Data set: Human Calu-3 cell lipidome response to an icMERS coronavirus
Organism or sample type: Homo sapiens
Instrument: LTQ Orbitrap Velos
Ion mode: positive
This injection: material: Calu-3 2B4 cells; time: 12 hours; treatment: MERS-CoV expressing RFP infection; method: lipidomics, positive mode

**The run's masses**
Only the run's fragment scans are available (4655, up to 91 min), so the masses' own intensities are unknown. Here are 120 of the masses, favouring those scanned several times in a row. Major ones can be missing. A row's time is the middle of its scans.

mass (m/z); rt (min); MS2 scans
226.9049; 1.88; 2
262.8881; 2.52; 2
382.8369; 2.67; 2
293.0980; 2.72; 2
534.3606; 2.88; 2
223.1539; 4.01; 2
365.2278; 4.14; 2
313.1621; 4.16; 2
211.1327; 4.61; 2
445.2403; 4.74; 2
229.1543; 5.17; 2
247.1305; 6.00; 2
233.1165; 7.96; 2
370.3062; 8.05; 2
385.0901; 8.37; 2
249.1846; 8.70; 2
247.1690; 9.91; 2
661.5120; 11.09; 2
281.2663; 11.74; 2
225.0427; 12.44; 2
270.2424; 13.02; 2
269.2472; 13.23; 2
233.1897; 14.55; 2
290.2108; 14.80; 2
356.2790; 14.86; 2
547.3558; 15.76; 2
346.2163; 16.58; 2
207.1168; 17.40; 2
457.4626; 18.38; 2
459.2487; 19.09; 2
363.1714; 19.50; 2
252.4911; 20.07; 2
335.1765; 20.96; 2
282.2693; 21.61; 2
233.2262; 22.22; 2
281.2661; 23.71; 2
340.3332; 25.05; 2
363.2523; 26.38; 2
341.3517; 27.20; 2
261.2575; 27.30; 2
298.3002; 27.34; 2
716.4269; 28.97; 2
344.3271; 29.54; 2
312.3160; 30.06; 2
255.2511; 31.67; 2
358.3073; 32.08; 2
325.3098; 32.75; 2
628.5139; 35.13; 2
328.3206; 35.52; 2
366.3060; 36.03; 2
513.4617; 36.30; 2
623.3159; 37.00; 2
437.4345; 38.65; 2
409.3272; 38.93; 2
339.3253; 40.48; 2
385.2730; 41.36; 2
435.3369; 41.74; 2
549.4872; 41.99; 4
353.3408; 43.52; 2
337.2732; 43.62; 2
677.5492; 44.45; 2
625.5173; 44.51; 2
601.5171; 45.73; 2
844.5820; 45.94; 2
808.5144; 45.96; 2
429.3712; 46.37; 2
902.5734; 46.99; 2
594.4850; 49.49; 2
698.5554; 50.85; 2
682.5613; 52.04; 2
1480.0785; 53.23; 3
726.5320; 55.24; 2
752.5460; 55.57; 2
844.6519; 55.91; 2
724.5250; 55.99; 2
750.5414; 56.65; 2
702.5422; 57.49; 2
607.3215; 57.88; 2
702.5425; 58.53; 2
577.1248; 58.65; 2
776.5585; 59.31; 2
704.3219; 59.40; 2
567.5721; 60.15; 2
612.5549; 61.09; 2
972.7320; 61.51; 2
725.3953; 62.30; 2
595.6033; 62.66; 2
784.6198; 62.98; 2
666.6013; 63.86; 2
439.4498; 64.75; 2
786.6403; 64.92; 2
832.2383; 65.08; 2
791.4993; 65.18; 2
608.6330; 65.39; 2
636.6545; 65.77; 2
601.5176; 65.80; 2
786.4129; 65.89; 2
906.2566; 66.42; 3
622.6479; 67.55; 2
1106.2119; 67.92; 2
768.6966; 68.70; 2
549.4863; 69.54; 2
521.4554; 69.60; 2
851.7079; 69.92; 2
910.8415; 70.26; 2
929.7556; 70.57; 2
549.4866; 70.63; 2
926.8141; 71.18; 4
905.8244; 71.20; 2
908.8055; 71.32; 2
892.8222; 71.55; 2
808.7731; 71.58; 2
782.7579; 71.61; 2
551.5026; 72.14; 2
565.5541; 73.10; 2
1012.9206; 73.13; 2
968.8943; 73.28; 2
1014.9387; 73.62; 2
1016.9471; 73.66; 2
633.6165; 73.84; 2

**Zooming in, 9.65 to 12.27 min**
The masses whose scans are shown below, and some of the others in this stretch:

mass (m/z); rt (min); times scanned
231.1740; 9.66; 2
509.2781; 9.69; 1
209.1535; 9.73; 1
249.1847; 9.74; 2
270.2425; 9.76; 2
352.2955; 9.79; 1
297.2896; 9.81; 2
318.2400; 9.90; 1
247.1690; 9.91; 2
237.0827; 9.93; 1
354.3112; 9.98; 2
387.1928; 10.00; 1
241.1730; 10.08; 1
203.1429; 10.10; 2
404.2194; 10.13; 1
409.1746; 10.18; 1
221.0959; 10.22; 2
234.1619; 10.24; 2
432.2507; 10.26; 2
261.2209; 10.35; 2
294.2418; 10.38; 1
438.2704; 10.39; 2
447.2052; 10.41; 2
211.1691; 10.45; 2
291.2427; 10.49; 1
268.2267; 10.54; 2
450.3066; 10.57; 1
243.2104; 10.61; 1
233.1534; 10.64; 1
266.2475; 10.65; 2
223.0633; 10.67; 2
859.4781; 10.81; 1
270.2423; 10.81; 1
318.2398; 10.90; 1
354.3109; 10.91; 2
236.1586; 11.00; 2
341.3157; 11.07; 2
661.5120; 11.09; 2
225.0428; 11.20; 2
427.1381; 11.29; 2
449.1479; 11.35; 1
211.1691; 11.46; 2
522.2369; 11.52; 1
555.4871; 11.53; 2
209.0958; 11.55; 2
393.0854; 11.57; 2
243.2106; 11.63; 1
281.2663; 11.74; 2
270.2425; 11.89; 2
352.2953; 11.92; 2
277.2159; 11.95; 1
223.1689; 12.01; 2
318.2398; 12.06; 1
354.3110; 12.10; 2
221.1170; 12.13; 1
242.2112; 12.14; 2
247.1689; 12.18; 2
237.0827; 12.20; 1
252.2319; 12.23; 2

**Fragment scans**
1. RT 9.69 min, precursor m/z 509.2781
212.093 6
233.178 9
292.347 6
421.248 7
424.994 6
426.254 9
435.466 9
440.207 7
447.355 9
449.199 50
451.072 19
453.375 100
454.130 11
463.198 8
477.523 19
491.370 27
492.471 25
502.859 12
The ion is C29H43NaO4P+. Another ion of the same compound would help confirm this. Some main peaks are unassigned, so the spectrum may be mixed.

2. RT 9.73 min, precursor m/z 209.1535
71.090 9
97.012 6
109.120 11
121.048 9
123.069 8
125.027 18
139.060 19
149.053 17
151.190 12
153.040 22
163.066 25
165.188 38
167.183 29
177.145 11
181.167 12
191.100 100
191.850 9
The ion is C13H21O2+. A better scan would help confirm this. Some main peaks are unassigned, so the spectrum may be mixed.

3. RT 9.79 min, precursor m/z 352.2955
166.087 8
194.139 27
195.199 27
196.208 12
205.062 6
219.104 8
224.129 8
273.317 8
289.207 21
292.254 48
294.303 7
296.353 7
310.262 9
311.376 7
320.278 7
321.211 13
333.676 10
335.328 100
The ion is C20H38N3O2+. A better scan would help confirm this. Some main peaks are unassigned, so the spectrum may be mixed.

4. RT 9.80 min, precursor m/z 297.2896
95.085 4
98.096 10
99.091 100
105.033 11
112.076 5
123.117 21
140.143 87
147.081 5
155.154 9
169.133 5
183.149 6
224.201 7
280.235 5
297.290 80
Ion C18H37N2O+, likely [M+H]+ of C18H36N2O; structure open.
Assigned peaks: 297.290: C18H37N2O+ precursor; 224.201: C14H26NO+ loss of C4H11N; 183.149: C10H19N2O+ loss of C8H18; 169.133: C9H17N2O+ loss of C9H20; 155.154: C9H19N2+ loss of C9H18O; 140.143: C9H18N+ loss of C9H19NO; 123.117: C9H15+ loss of C9H22N2O; 112.076: C6H10NO+ loss of C12H27N; 99.091: C5H11N2+ loss of C13H26O; 98.096: C6H12N+ loss of C12H25NO; 95.085: C7H11+
Chance of each structure for C18H36N2O [M+H]+: N-(2,2,6,6-tetramethylpiperidin-4-yl)nonanamide, CCCCCCCCC(=O)NC1CC(C)(C)NC(C)(C)C1, p=16%; CC1(C)CC(OC2CC(C)(C)NC(C)(C)C2)CC(C)(C)N1, p=14%; CC1(C)CCCC(C)(C)N1N1C(C)(C)CC(O)CC1(C)C, p=10%; other, p=60%

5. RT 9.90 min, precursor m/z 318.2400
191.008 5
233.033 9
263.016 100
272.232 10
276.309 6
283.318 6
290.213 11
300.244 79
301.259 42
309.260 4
Best ion formula, uncertain: C18H33NNaO2+. Another ion of the same compound would help confirm this. Some main peaks are unassigned, so the spectrum may be mixed.

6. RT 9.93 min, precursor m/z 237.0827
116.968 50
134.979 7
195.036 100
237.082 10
Likely inorganic or metal-containing ion.

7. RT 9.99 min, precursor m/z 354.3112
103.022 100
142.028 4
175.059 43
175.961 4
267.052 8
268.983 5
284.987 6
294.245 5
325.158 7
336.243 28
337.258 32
Likely siloxane background ion. A better scan would help confirm this.

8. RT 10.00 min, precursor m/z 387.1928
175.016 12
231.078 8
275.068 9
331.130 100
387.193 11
Tentative formulas, best first: C19H32O6P+ 0.40. Neutral losses: C4H8 to 331.130.

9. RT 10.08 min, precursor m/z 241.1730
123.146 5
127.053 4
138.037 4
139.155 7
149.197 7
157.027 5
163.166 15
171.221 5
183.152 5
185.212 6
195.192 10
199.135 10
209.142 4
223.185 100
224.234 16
The ion is C13H25N2S+. A better scan would help confirm this. Some main peaks are unassigned, so the spectrum may be mixed.

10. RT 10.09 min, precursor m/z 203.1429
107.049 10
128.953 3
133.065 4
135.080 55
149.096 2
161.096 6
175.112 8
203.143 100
The ion is C14H19O+.
Assigned peaks: 203.143: C14H19O+ precursor; 175.112: C12H15O+ loss of C2H4; 161.096: C11H13O+ loss of C3H6; 149.096: C10H13O+ loss of C4H6; 135.080: C9H11O+ loss of C5H8; 133.065: C9H9O+ loss of C5H10; 107.049: C7H7O+ loss of C7H12

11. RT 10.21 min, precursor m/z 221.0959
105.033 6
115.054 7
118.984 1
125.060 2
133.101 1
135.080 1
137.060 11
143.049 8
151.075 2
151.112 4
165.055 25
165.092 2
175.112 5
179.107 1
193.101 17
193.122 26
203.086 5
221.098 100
Neutral losses: H2O to 203.086, CO to 193.101, C6H6 to 143.049. Small ions: 115.054 C9H7+.

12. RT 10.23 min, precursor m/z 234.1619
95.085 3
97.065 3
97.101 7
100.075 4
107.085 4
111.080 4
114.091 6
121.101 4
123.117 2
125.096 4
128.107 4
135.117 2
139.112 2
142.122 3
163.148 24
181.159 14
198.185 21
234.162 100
Best ion formula, uncertain: C12H25ClNO+. A better scan would help confirm this.
Assigned peaks: 234.162: C12H25ClNO+ precursor; 198.185: C12H24NO+ loss of HCl; 142.122: C8H16NO+ loss of C4H9Cl; 128.107: C7H14NO+ loss of C5H11Cl; 125.096: C8H13O+; 123.117: C9H15+; 121.101: C9H13+; 114.091: C6H12NO+ loss of C6H13Cl; 111.080: C7H11O+; 107.085: C8H11+; 100.075: C5H10NO+ loss of C7H15Cl; 97.101: C7H13+ loss of C5H12ClNO; 97.065: C6H9O+; 95.085: C7H11+

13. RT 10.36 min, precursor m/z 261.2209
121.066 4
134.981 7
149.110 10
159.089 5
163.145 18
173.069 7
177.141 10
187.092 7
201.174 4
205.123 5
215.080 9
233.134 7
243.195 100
The ion is C18H29O+. A better scan would help confirm this. Some main peaks are unassigned, so the spectrum may be mixed.

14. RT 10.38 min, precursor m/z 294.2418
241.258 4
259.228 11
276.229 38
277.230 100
The ion is C18H32NO2+. A better scan would help confirm this. Some main peaks are unassigned, so the spectrum may be mixed.

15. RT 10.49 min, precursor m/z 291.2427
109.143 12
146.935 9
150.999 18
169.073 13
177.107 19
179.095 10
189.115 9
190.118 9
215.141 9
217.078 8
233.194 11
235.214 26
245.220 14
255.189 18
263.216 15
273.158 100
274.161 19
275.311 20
Best ion formula, uncertain: C18H31N2O+. A better scan would help confirm this. Some main peaks are unassigned, so the spectrum may be mixed.

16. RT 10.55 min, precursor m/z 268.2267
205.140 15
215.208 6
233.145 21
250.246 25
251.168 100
The ion is C16H30NO2+. A better scan would help confirm this. Some main peaks are unassigned, so the spectrum may be mixed.

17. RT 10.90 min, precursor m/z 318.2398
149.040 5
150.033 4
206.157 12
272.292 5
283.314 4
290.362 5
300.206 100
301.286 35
The ion is C18H33NNaO2+. Another ion of the same compound would help confirm this.

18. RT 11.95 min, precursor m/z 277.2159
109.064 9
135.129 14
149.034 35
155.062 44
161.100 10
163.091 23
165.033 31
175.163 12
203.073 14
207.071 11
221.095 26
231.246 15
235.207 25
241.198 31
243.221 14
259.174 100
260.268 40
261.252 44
The ion is C18H29O2+. A better scan would help confirm this. Some main peaks are unassigned, so the spectrum may be mixed.

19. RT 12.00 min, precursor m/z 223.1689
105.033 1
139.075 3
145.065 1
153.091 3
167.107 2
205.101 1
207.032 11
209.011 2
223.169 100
Likely siloxane background ion.

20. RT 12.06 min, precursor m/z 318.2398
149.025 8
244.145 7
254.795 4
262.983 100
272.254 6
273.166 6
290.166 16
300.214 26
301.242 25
The ion is C18H33NNaO2+. Another ion of the same compound would help confirm this. Some main peaks are unassigned, so the spectrum may be mixed.

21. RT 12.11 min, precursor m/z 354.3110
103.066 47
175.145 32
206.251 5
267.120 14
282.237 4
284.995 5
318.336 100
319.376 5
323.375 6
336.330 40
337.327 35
Likely siloxane background ion. A better scan would help confirm this.

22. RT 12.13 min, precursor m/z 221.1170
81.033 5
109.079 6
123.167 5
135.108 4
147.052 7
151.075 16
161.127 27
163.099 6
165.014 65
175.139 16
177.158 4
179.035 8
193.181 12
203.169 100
The ion is C13H17O3+. A better scan would help confirm this. Some main peaks are unassigned, so the spectrum may be mixed.

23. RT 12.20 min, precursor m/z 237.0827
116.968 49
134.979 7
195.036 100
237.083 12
Likely inorganic or metal-containing ion.

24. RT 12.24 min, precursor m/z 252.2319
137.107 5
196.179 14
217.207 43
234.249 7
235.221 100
The ion is C16H30NO+. A better scan would help confirm this. Some main peaks are unassigned, so the spectrum may be mixed.

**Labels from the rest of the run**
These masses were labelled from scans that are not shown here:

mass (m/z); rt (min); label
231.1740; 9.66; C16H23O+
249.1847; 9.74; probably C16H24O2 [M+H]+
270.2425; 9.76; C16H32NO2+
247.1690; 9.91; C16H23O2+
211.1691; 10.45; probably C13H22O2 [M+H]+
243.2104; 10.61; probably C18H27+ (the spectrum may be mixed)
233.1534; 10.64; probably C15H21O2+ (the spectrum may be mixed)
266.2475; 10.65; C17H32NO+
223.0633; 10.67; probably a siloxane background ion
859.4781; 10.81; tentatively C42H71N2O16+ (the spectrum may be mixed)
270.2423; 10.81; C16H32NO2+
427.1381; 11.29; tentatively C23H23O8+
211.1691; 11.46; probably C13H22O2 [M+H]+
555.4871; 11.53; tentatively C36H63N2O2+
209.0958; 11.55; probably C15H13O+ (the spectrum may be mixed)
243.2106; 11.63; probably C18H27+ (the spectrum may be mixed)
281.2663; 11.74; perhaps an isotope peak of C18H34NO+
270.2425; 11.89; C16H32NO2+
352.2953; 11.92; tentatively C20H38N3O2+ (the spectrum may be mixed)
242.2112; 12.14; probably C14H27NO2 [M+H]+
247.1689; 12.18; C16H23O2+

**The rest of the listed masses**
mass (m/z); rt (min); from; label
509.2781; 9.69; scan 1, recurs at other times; probably C29H43NaO4P+ (the spectrum may be mixed) (perhaps background, or a peak's tail)
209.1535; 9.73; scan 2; probably C13H21O2+ (the spectrum may be mixed)
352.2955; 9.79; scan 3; probably C20H38N3O2+ (the spectrum may be mixed)
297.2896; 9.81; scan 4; probably C18H36N2O [M+H]+
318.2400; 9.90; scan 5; tentatively C18H33NNaO2+ (the spectrum may be mixed)
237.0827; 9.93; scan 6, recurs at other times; probably an inorganic or metal-containing ion (perhaps background, or a peak's tail)
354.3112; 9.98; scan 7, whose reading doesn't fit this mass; not assigned
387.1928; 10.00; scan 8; not assigned
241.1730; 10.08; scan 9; probably C13H25N2S+ (the spectrum may be mixed)
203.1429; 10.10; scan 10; C14H19O+
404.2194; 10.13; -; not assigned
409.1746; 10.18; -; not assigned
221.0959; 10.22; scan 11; not assigned
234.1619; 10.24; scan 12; tentatively C12H25ClNO+
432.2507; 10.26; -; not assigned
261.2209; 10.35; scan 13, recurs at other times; probably C18H29O+ (the spectrum may be mixed) (perhaps background, or a peak's tail)
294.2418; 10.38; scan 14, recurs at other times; probably C18H32NO2+ (the spectrum may be mixed) (perhaps background, or a peak's tail)
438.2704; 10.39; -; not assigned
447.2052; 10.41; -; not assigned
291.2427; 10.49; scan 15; tentatively C18H31N2O+ (the spectrum may be mixed)
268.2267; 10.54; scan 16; probably C16H30NO2+ (the spectrum may be mixed)
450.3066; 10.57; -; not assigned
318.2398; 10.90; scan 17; probably C18H33NNaO2+
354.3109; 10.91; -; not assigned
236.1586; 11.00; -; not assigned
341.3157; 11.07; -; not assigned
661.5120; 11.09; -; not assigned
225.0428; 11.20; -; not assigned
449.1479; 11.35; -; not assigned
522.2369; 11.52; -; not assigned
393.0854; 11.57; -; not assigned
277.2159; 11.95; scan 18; probably C18H29O2+ (the spectrum may be mixed)
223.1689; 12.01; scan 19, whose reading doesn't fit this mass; not assigned
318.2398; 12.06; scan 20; probably C18H33NNaO2+ (the spectrum may be mixed)
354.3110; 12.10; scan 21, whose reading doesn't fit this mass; not assigned
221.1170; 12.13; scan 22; probably C13H17O3+ (the spectrum may be mixed)
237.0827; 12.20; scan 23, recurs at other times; probably an inorganic or metal-containing ion (perhaps background, or a peak's tail)
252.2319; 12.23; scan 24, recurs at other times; probably C16H30NO+ (the spectrum may be mixed) (perhaps background, or a peak's tail)